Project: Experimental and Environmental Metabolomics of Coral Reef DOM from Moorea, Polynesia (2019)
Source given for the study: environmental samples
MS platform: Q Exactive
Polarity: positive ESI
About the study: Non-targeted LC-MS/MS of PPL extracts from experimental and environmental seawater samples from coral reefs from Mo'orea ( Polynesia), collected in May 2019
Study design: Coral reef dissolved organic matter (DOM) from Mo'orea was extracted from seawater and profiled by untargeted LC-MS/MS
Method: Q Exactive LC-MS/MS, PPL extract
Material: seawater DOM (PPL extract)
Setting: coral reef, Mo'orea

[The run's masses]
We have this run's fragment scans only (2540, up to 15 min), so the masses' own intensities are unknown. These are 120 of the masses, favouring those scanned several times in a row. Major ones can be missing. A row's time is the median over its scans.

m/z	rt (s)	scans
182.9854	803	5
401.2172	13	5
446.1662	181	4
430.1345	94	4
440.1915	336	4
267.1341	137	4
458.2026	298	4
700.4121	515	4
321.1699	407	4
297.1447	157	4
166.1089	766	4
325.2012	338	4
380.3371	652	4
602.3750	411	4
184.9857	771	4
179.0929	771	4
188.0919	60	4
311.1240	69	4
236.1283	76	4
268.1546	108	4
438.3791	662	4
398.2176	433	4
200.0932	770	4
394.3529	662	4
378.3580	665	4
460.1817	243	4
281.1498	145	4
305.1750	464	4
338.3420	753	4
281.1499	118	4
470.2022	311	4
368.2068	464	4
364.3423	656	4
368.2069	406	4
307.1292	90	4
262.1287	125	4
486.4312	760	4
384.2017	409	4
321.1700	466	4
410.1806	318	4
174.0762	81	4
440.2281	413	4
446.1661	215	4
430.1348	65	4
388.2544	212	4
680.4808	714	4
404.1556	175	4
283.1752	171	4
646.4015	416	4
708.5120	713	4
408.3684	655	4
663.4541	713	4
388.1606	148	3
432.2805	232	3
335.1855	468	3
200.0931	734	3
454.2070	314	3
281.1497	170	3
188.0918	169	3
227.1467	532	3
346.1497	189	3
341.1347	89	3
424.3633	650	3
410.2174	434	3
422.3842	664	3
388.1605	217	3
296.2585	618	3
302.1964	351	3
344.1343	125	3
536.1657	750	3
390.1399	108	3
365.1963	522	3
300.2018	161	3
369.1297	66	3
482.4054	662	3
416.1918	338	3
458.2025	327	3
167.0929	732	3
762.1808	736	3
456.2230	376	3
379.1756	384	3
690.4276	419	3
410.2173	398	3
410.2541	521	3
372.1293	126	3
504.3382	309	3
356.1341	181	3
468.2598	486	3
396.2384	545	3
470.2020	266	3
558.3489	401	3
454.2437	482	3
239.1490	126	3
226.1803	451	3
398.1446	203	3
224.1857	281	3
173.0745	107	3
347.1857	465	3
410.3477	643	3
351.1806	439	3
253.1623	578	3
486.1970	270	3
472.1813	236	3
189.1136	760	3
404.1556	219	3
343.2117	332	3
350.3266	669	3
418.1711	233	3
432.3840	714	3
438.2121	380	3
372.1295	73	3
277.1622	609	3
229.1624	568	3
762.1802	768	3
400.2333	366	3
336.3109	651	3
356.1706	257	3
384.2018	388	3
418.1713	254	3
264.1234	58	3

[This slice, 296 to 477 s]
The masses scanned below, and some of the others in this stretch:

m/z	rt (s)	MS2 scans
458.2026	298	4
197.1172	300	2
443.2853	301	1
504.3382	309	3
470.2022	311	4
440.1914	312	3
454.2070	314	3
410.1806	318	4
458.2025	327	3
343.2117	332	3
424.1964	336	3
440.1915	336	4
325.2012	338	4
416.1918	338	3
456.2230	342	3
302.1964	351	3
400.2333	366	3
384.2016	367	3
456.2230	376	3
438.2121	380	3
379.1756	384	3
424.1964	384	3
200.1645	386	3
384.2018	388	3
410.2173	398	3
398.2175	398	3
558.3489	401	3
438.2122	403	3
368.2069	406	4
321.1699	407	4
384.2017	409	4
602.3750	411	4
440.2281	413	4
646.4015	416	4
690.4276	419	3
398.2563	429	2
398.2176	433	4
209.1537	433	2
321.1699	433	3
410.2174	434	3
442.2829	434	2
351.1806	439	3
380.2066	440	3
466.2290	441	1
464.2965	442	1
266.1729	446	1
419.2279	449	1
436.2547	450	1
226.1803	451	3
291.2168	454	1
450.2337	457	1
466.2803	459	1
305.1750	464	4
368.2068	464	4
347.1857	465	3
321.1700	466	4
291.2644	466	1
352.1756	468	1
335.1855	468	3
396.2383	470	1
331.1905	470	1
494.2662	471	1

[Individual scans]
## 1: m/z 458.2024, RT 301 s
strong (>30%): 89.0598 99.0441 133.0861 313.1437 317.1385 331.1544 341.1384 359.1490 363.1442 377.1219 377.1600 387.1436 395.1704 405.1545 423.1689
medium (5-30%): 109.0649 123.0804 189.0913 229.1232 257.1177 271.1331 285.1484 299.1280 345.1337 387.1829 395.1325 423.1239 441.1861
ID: Likely formula C21H28O10 ([M+NH4]+, ion C21H32NO10+). (p = 0.95).
Assigned peaks:
  m/z 89.0598 C4H9O2+
  m/z 99.0441 C5H7O2+
  m/z 109.0649 C7H9O+
  m/z 123.0804 C8H11O+
  m/z 133.0861 C6H13O3+
  m/z 189.0913 C12H13O2+
  m/z 229.1232 C15H17O2+
  m/z 285.1484 C18H21O3+
  m/z 299.1280 C18H19O4+
  m/z 313.1437 C19H21O4+
  m/z 317.1385 C18H21O5+
  m/z 331.1544 C19H23O5+
  m/z 341.1384 C20H21O5+
  m/z 345.1337 C19H21O6+
  m/z 359.1490 C20H23O6+
  m/z 363.1442 C19H23O7+
  m/z 377.1600 C20H25O7+
  m/z 387.1436 C21H23O7+
  m/z 395.1704 C20H27O8+ loss of CH5NO2
  m/z 405.1545 C21H25O8+ loss of 2 H2O + NH3

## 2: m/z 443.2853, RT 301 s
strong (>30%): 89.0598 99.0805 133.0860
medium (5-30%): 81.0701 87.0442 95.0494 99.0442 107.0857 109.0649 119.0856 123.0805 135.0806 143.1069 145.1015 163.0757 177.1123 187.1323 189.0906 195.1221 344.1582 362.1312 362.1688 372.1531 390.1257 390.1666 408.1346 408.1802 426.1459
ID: Likely formula C20H42O10 ([M+H]+, ion C20H43O10+). (p = 0.96).
Assigned peaks:
  m/z 81.0701 C6H9+
  m/z 87.0442 C4H7O2+
  m/z 89.0598 C4H9O2+
  m/z 95.0494 C6H7O+
  m/z 99.0442 C5H7O2+
  m/z 99.0805 C6H11O+
  m/z 107.0857 C8H11+
  m/z 109.0649 C7H9O+
  m/z 119.0856 C9H11+
  m/z 123.0805 C8H11O+
  m/z 133.0860 C6H13O3+
  m/z 135.0806 C9H11O+
  m/z 143.1069 C8H15O2+
  m/z 145.1015 C11H13+
  m/z 163.0757 C10H11O2+
  m/z 177.1123 C8H17O4+
  m/z 187.1323 C10H19O3+
  m/z 189.0906 C12H13O2+
  m/z 195.1221 C8H19O5+

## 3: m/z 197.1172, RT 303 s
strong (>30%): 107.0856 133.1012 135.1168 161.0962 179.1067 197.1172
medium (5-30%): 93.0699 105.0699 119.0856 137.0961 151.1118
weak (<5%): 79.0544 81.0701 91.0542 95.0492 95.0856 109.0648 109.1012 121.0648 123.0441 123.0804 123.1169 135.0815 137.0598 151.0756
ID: [M+H]+ of Loliolide (C11H16O3); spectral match. OC1CC(C)(C)C2=CC(=O)OC2(C)C1. Belongs to Organoheterocyclic compounds / Benzofurans.
Assigned peaks:
  m/z 79.0544 C6H7+ loss of C5H10O3
  m/z 81.0701 C6H9+ loss of C5H8O3
  m/z 91.0542 C7H7+ loss of C4H10O3
  m/z 93.0699 C7H9+ loss of C4H8O3
  m/z 95.0492 C6H7O+ loss of C5H10O2
  m/z 95.0856 C7H11+ loss of C4H6O3
  m/z 105.0699 C8H9+ loss of C3H8O3
  m/z 107.0856 C8H11+ loss of C3H6O3
  m/z 109.0648 C7H9O+ loss of C4H8O2
  m/z 109.1012 C8H13+ loss of C3H4O3
  m/z 119.0856 C9H11+ loss of C2H6O3
  m/z 121.0648 C8H9O+ loss of C3H8O2
  m/z 123.0441 C7H7O2+ loss of C4H10O
  m/z 123.0804 C8H11O+ loss of C3H6O2
  m/z 123.1169 C9H15+ loss of C2H2O3
  m/z 133.1012 C10H13+ loss of CH2O2 + H2O
  m/z 135.0815 C9H11O+ loss of C2H6O2
  m/z 135.1168 C10H15+ loss of CH2O3
  m/z 137.0598 C8H9O2+ loss of C3H8O
  m/z 137.0961 C9H13O+ loss of C2H4O2
  m/z 151.0756 C9H11O2+ loss of C2H6O
  m/z 151.1118 C10H15O+ loss of CH2O2
  m/z 161.0962 C11H13O+ loss of 2 H2O
  m/z 179.1067 C11H15O2+ loss of H2O
  m/z 197.1172 precursor

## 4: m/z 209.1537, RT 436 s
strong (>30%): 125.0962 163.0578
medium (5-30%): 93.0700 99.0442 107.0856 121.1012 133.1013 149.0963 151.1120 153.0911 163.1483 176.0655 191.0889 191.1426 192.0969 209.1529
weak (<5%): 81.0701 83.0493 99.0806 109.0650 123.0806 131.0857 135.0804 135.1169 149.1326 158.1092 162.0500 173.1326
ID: Likely formula C13H20O2 ([M+H]+, ion C13H21O2+). (p = 0.76).
Assigned peaks:
  m/z 81.0701 C6H9+ loss of C7H12O2
  m/z 93.0700 C7H9+ loss of C6H12O2
  m/z 99.0442 C5H7O2+ loss of C8H14
  m/z 99.0806 C6H11O+ loss of C7H10O
  m/z 107.0856 C8H11+ loss of C5H10O2
  m/z 109.0650 C7H9O+ loss of C6H12O
  m/z 121.1012 C9H13+ loss of C4H8O2
  m/z 125.0962 C8H13O+ loss of C5H8O
  m/z 133.1013 C10H13+ loss of C3H8O2
  m/z 135.1169 C10H15+ loss of C3H6O2
  m/z 149.0963 C10H13O+ loss of C3H8O
  m/z 151.1120 C10H15O+ loss of C3H6O
  m/z 153.0911 C9H13O2+ loss of C4H8
  m/z 163.1483 C12H19+ loss of CH2O2
  m/z 191.1426 C13H19O+ loss of H2O
  m/z 209.1529 precursor

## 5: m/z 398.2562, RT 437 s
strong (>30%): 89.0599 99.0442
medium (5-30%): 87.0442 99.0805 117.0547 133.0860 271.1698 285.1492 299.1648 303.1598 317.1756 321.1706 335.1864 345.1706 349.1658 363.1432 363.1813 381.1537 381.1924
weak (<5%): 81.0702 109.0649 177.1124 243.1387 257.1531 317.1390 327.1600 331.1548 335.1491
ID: Small ions: 133.0860 C6H13O3+, 117.0547 C5H9O3+, 99.0805 C6H11O+, 99.0442 C5H7O2+, 89.0599 C4H9O2+, 87.0442 C4H7O2+. No confident formula. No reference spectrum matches.

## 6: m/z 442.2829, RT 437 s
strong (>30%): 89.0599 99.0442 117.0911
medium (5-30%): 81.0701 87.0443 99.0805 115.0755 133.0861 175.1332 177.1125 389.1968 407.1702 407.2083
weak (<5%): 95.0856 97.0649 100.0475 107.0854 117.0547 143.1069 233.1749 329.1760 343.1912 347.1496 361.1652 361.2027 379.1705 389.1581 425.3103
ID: Small ions: 133.0861 C6H13O3+, 117.0911 C6H13O2+, 115.0755 C6H11O2+, 99.0805 C6H11O+, 99.0442 C5H7O2+, 89.0599 C4H9O2+, 87.0443 C4H7O2+, 81.0701 C6H9+. No confident formula. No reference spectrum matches.

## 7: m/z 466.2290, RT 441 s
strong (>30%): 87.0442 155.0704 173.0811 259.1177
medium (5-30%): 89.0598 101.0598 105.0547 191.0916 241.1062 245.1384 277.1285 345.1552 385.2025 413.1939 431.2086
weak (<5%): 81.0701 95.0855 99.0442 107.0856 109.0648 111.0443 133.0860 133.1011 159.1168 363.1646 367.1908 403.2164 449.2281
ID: Likely CC(O)CC(=O)OC(C)CC(=O)OC(C)CC(=O)OC(C)CC(=O)OC(C)CC(=O)O (C20H32O11, [M+NH4]+). (p = 0.71). Likely class: Carboxylic acids and derivatives.
Assigned peaks:
  m/z 87.0442 C4H7O2+
  m/z 89.0598 C4H9O2+
  m/z 99.0442 C5H7O2+
  m/z 101.0598 C5H9O2+
  m/z 105.0547 C4H9O3+
  m/z 155.0704 C8H11O3+
  m/z 173.0811 C8H13O4+
  m/z 191.0916 C8H15O5+
  m/z 245.1384 C12H21O5+
  m/z 259.1177 C12H19O6+
  m/z 277.1285 C12H21O7+ loss of C8H15NO4
  m/z 345.1552 C16H25O8+ loss of C4H11NO3
  m/z 363.1646 C16H27O9+ loss of C4H9NO2
Possible structures for C20H32O11 [M+NH4]+ (probability):
  CC(O)CC(=O)OC(C)CC(=O)OC(C)CC(=O)OC(C)CC(=O)OC(C)CC(=O)O, p=71%
  something else, p=29%

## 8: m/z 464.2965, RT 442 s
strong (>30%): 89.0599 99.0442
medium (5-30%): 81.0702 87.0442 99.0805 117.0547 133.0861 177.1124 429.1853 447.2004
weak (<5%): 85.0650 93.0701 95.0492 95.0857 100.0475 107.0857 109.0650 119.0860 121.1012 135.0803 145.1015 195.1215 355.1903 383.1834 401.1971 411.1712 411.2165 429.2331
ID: Small ions: 133.0861 C6H13O3+, 117.0547 C5H9O3+, 99.0805 C6H11O+, 99.0442 C5H7O2+, 89.0599 C4H9O2+, 87.0442 C4H7O2+, 81.0702 C6H9+. No confident formula. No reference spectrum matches.

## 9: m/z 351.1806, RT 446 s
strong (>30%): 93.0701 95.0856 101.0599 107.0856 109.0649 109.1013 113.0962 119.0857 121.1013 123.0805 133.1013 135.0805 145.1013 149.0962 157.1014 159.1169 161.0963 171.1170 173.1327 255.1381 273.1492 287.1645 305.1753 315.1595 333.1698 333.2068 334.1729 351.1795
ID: Likely formula C19H26O6 ([M+H]+, ion C19H27O6+). (p = 0.88).
Assigned peaks:
  m/z 93.0701 C7H9+
  m/z 95.0856 C7H11+
  m/z 101.0599 C5H9O2+
  m/z 107.0856 C8H11+
  m/z 109.0649 C7H9O+
  m/z 109.1013 C8H13+
  m/z 113.0962 C7H13O+
  m/z 119.0857 C9H11+
  m/z 121.1013 C9H13+
  m/z 123.0805 C8H11O+
  m/z 133.1013 C10H13+
  m/z 135.0805 C9H11O+
  m/z 145.1013 C11H13+
  m/z 149.0962 C10H13O+
  m/z 157.1014 C12H13+ loss of C7H14O6
  m/z 159.1169 C12H15+ loss of C7H12O6
  m/z 161.0963 C11H13O+ loss of C8H14O5
  m/z 171.1170 C13H15+ loss of C6H12O6
  m/z 173.1327 C13H17+ loss of C6H10O6
  m/z 255.1381 C17H19O2+
  m/z 273.1492 C17H21O3+ loss of C2H6O3
  m/z 287.1645 C18H23O3+ loss of CH2O2 + H2O
  m/z 305.1753 C18H25O4+ loss of CH2O2
  m/z 315.1595 C19H23O4+ loss of 2 H2O
  m/z 333.1698 C19H25O5+ loss of H2O
  m/z 351.1795 precursor

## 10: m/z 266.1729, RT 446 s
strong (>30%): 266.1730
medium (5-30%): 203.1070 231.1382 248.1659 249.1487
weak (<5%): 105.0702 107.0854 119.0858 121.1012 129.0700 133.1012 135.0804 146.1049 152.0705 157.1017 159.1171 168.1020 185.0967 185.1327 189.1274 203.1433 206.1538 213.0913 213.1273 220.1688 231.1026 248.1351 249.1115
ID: Best ion formula, uncertain: C13H25NNaO3+. Another ion of the same compound would help confirm this.

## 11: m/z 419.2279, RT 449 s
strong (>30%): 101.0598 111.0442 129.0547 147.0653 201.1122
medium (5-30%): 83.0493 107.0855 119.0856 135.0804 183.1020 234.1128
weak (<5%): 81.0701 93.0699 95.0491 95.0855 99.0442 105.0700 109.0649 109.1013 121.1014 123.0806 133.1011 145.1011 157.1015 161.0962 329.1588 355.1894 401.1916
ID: Tentatively (AA-BD)2 linear, O=C(O)CCCCC(=O)OCCCCOC(=O)CCCCC(=O)OCCCCO (C20H34O9, [M+H]+). (p = 0.60). Likely class: Hydroxy acids and derivatives.
Assigned peaks:
  m/z 83.0493 C5H7O+
  m/z 99.0442 C5H7O2+
  m/z 101.0598 C5H9O2+
  m/z 107.0855 C8H11+
  m/z 109.0649 C7H9O+
  m/z 111.0442 C6H7O2+
  m/z 119.0856 C9H11+
  m/z 123.0806 C8H11O+
  m/z 129.0547 C6H9O3+
  m/z 133.1011 C10H13+
  m/z 135.0804 C9H11O+
  m/z 147.0653 C6H11O4+
  m/z 161.0962 C11H13O+
  m/z 183.1020 C10H15O3+
  m/z 201.1122 C10H17O4+
Possible structures for C20H34O9 [M+H]+ (probability):
  (AA-BD)2 linear, O=C(O)CCCCC(=O)OCCCCOC(=O)CCCCC(=O)OCCCCO, p=60%
  something else, p=40%

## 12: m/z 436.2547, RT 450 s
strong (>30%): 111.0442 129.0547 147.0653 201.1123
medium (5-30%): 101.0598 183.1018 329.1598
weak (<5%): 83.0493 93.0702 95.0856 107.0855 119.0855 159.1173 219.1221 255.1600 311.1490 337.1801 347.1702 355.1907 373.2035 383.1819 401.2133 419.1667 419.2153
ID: Comes out with scan 11, and the two masses fit one molecule, C20H34O9, as [M+H]+ there and [M+NH4]+ here. Tentatively (AA-BD)2 linear, O=C(O)CCCCC(=O)OCCCCOC(=O)CCCCC(=O)OCCCCO (C20H34O9, [M+NH4]+). (p = 0.63). Likely class: Hydroxy acids and derivatives.
Assigned peaks:
  m/z 83.0493 C5H7O+
  m/z 101.0598 C5H9O2+
  m/z 111.0442 C6H7O2+
  m/z 129.0547 C6H9O3+
  m/z 147.0653 C6H11O4+
  m/z 183.1018 C10H15O3+
  m/z 201.1123 C10H17O4+
Possible structures for C20H34O9 [M+NH4]+ (probability):
  (AA-BD)2 linear, O=C(O)CCCCC(=O)OCCCCOC(=O)CCCCC(=O)OCCCCO, p=63%
  something else, p=37%

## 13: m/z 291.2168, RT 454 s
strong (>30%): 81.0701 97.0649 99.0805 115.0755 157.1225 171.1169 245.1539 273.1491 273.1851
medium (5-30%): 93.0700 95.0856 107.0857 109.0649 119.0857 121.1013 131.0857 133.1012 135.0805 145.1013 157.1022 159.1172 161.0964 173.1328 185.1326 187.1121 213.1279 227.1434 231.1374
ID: Likely formula C15H30O5 ([M+H]+, ion C15H31O5+). (p = 0.82).
Assigned peaks:
  m/z 81.0701 C6H9+
  m/z 93.0700 C7H9+
  m/z 95.0856 C7H11+
  m/z 97.0649 C6H9O+
  m/z 99.0805 C6H11O+ loss of C9H20O4
  m/z 107.0857 C8H11+
  m/z 109.0649 C7H9O+
  m/z 115.0755 C6H11O2+ loss of C9H20O3
  m/z 119.0857 C9H11+
  m/z 121.1013 C9H13+
  m/z 131.0857 C10H11+
  m/z 133.1012 C10H13+
  m/z 135.0805 C9H11O+
  m/z 145.1013 C11H13+
  m/z 157.1022 C12H13+
  m/z 157.1225 C9H17O2+ loss of C6H14O3
  m/z 159.1172 C12H15+
  m/z 173.1328 C13H17+

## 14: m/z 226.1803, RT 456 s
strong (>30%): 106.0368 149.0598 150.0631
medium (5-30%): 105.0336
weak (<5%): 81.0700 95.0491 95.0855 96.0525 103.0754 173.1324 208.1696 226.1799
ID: The ion is C13H24NO2+. This scan alone may not settle the call. Much of the strong signal is not assigned to this ion.

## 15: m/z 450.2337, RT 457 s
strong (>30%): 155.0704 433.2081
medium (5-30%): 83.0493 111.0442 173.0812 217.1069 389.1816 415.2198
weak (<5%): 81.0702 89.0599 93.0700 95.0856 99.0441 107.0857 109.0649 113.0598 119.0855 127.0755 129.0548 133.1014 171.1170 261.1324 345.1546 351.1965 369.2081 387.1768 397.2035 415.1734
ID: Tentatively 1,4,7,14,17,20-hexaoxacyclohexacosane-8,13,21,26-tetrone, O=C1CCCCC(=O)OCCOCCOC(=O)CCCCC(=O)OCCOCCO1 or a related isomer (C20H32O10, [M+NH4]+). (p = 0.52). Likely class: Carboxylic acids and derivatives.
Assigned peaks:
  m/z 83.0493 C5H7O+
  m/z 111.0442 C6H7O2+
  m/z 127.0755 C7H11O2+
  m/z 129.0548 C6H9O3+
  m/z 155.0704 C8H11O3+
  m/z 173.0812 C8H13O4+
  m/z 217.1069 C10H17O5+
  m/z 389.1816 C18H29O9+ loss of C2H7NO
  m/z 433.2081 C20H33O10+ loss of NH3
Possible structures for C20H32O10 [M+NH4]+ (probability):
  1,4,7,14,17,20-hexaoxacyclohexacosane-8,13,21,26-tetrone, O=C1CCCCC(=O)OCCOCCOC(=O)CCCCC(=O)OCCOCCO1, p=33%
  something else, p=67%

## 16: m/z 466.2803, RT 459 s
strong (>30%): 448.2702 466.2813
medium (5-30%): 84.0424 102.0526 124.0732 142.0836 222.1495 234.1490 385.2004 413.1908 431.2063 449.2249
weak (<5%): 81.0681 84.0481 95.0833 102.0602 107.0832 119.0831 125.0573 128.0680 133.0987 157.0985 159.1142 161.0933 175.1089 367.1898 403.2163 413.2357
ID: The ion is C25H40NO7+. This scan alone may not settle the call. (p = 0.95).
Assigned peaks:
  m/z 222.1495 C13H20NO2+
  m/z 234.1490 C14H20NO2+
  m/z 385.2004 C23H29O5+
  m/z 448.2702 C25H38NO6+ loss of H2O
  m/z 466.2813 precursor

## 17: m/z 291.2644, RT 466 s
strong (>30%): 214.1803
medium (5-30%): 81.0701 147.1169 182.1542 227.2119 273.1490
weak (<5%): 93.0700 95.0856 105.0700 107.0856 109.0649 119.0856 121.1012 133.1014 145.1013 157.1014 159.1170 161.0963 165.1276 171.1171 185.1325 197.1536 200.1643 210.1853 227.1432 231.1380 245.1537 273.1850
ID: Small ions: 81.0701 C6H9+. Formula candidates: C15H35N2O3+ 0.10. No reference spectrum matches.

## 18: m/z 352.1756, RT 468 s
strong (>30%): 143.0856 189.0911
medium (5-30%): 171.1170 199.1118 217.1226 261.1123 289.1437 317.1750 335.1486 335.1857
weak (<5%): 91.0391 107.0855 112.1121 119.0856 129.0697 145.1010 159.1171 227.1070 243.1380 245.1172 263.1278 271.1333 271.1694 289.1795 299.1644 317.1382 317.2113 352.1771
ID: Likely formula C18H22O6 ([M+NH4]+, ion C18H26NO6+). (p = 0.87).
Assigned peaks:
  m/z 143.0856 C11H11+
  m/z 171.1170 C13H15+ loss of C5H11NO6
  m/z 189.0911 C12H13O2+ loss of C6H13NO4
  m/z 199.1118 C14H15O+ loss of C4H11NO5
  m/z 217.1226 C14H17O2+ loss of C4H9NO4
  m/z 261.1123 C15H17O4+ loss of C3H9NO2
  m/z 263.1278 C15H19O4+ loss of C3H7NO2
  m/z 289.1437 C17H21O4+ loss of CH5NO2
  m/z 335.1486 C18H23O6+ loss of NH3
  m/z 352.1771 precursor

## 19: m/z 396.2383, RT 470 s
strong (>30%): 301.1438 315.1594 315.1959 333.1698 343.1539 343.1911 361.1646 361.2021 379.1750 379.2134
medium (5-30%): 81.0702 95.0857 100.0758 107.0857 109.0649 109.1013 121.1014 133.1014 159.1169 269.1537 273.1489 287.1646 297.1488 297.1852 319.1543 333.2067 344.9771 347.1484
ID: The ion is C21H34NO6+. (p = 1.00).
Assigned peaks:
  m/z 81.0702 C6H9+
  m/z 95.0857 C7H11+
  m/z 107.0857 C8H11+
  m/z 109.0649 C7H9O+
  m/z 109.1013 C8H13+
  m/z 121.1014 C9H13+
  m/z 133.1014 C10H13+
  m/z 159.1169 C12H15+
  m/z 269.1537 C18H21O2+
  m/z 287.1646 C18H23O3+
  m/z 297.1488 C19H21O3+
  m/z 297.1852 C20H25O2+
  m/z 301.1438 C18H21O4+
  m/z 315.1594 C19H23O4+
  m/z 315.1959 C20H27O3+
  m/z 319.1543 C18H23O5+
  m/z 333.1698 C19H25O5+
  m/z 333.2067 C20H29O4+ loss of CH5NO2
  m/z 343.1911 C21H27O4+ loss of 2 H2O + NH3
  m/z 361.2021 C21H29O5+ loss of H2O + NH3

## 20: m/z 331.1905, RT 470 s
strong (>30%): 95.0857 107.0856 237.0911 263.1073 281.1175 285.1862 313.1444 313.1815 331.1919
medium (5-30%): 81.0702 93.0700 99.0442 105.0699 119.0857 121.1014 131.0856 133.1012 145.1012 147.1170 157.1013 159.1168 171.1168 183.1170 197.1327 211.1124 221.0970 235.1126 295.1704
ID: The ion is C20H27O4+. (p = 1.00).
Assigned peaks:
  m/z 81.0702 C6H9+
  m/z 93.0700 C7H9+
  m/z 95.0857 C7H11+
  m/z 99.0442 C5H7O2+
  m/z 105.0699 C8H9+
  m/z 107.0856 C8H11+
  m/z 119.0857 C9H11+
  m/z 121.1014 C9H13+
  m/z 131.0856 C10H11+
  m/z 133.1012 C10H13+ loss of C10H14O4
  m/z 145.1012 C11H13+ loss of C9H14O4
  m/z 147.1170 C11H15+ loss of C9H12O4
  m/z 157.1013 C12H13+ loss of C8H14O4
  m/z 159.1168 C12H15+ loss of C8H12O4
  m/z 171.1168 C13H15+ loss of C7H12O4
  m/z 183.1170 C14H15+ loss of C6H12O4
  m/z 197.1327 C15H17+ loss of C5H10O4
  m/z 211.1124 C15H15O+ loss of C5H12O3
  m/z 235.1126 C17H15O+
  m/z 285.1862 C19H25O2+ loss of CH2O2
  m/z 295.1704 C20H23O2+ loss of 2 H2O
  m/z 331.1919 precursor

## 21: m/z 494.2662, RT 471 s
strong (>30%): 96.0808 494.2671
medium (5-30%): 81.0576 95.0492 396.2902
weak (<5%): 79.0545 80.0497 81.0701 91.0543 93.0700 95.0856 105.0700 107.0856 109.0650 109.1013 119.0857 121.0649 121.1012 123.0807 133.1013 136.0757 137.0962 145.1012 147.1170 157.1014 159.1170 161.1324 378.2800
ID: Neutral losses: H3PO4 to 396.2902. Formula candidates: C26H41NO6P+ 0.66. Top candidate: [M+H]+ of C26H40NO6P. Under C26H41NO6P+: fragments: 396.2902 C26H38NO2+, 96.0808 C6H10N+, 95.0492 C6H7O+. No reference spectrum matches.

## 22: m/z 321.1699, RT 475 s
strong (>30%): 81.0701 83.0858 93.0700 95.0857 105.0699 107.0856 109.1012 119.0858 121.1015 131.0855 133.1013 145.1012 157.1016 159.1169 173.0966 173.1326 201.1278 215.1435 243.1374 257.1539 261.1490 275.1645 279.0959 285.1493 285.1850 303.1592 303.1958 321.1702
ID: Likely formula C18H24O5 ([M+H]+, ion C18H25O5+). (p = 0.89).
Assigned peaks:
  m/z 81.0701 C6H9+
  m/z 83.0858 C6H11+
  m/z 93.0700 C7H9+
  m/z 95.0857 C7H11+
  m/z 105.0699 C8H9+
  m/z 107.0856 C8H11+
  m/z 109.1012 C8H13+
  m/z 119.0858 C9H11+
  m/z 121.1015 C9H13+
  m/z 131.0855 C10H11+ loss of C8H14O5
  m/z 133.1013 C10H13+ loss of C8H12O5
  m/z 145.1012 C11H13+ loss of C7H12O5
  m/z 157.1016 C12H13+ loss of C6H12O5
  m/z 159.1169 C12H15+ loss of C6H10O5
  m/z 173.0966 C12H13O+ loss of C6H12O4
  m/z 173.1326 C13H17+ loss of C5H8O5
  m/z 201.1278 C14H17O+ loss of C4H8O4
  m/z 215.1435 C15H19O+ loss of C3H6O4
  m/z 243.1374 C16H19O2+ loss of C2H6O3
  m/z 257.1539 C17H21O2+ loss of CH2O2 + H2O
  m/z 261.1490 C16H21O3+ loss of C2H4O2
  m/z 275.1645 C17H23O3+ loss of CH2O2
  m/z 285.1493 C18H21O3+ loss of 2 H2O
  m/z 303.1592 C18H23O4+ loss of H2O
  m/z 321.1702 precursor

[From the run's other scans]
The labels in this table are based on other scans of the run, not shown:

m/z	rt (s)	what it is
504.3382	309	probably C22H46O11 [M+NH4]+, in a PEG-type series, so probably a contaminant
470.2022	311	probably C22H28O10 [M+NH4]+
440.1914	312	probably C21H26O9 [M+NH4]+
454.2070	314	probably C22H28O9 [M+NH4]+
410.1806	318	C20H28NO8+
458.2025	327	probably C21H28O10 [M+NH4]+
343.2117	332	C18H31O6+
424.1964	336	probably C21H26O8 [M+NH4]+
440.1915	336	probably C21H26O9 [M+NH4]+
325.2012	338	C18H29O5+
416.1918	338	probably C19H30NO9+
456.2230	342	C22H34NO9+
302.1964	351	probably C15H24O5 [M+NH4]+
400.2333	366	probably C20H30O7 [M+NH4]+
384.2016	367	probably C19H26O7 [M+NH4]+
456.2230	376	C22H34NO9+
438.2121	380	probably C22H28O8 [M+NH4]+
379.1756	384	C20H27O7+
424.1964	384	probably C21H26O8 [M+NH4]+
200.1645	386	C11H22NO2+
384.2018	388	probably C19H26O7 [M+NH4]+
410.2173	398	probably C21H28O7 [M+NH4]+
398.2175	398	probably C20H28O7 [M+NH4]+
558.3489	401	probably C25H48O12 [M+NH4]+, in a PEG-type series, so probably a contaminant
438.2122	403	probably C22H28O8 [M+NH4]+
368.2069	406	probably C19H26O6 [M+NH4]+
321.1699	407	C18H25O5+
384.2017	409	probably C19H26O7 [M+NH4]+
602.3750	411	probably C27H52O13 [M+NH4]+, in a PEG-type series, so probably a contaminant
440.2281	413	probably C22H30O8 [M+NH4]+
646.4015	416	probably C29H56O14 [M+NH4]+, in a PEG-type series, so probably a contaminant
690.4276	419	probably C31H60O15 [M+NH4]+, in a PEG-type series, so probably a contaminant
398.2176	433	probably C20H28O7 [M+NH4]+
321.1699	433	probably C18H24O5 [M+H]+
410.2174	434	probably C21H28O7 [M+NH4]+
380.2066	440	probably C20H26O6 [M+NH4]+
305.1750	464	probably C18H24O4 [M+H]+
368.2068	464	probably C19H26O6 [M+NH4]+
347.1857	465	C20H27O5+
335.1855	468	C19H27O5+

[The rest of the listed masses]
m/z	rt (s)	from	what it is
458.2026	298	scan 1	probably C21H28O10 [M+NH4]+
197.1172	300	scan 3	putatively Loliolide, C11H16O3 [M+H]+
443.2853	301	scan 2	probably C20H42O10 [M+H]+
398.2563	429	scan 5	unlabelled
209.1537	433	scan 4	probably C13H20O2 [M+H]+
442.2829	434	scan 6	unlabelled
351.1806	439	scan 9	probably C19H26O6 [M+H]+
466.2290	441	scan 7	likely CC(O)CC(=O)OC(C)CC(=O)OC(C)CC(=O)OC(C)CC(=O)OC(C)CC(=O)O, C20H32O11 [M+NH4]+
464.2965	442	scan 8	unlabelled
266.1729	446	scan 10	tentatively C13H25NNaO3+
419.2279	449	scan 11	tentatively (AA-BD)2 linear, C20H34O9 [M+H]+, usually a lab contaminant
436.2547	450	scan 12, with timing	probably [M+NH4]+ of the molecule that gives 419.2279 (tentatively (AA-BD)2 linear), usually a lab contaminant
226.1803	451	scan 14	probably C13H24NO2+ (the spectrum may be mixed)
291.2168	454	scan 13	probably C15H30O5 [M+H]+
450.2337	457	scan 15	tentatively 1,4,7,14,17,20-hexaoxacyclohexacosane-8,13,21,26-tetrone or an isomer, C20H32O10 [M+NH4]+, usually a lab contaminant
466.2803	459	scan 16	probably C25H40NO7+
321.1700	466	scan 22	probably C18H24O5 [M+H]+
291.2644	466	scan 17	unlabelled
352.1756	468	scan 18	probably C18H22O6 [M+NH4]+
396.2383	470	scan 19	C21H34NO6+
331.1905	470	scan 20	C20H27O4+
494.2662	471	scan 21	unlabelled

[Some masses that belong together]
- At 449 s, 2 masses probably come from one molecule, tentatively (AA-BD)2 linear (C20H34O9), usually a lab contaminant: 419.2279 [M+H]+ and 436.2547 [M+NH4]+.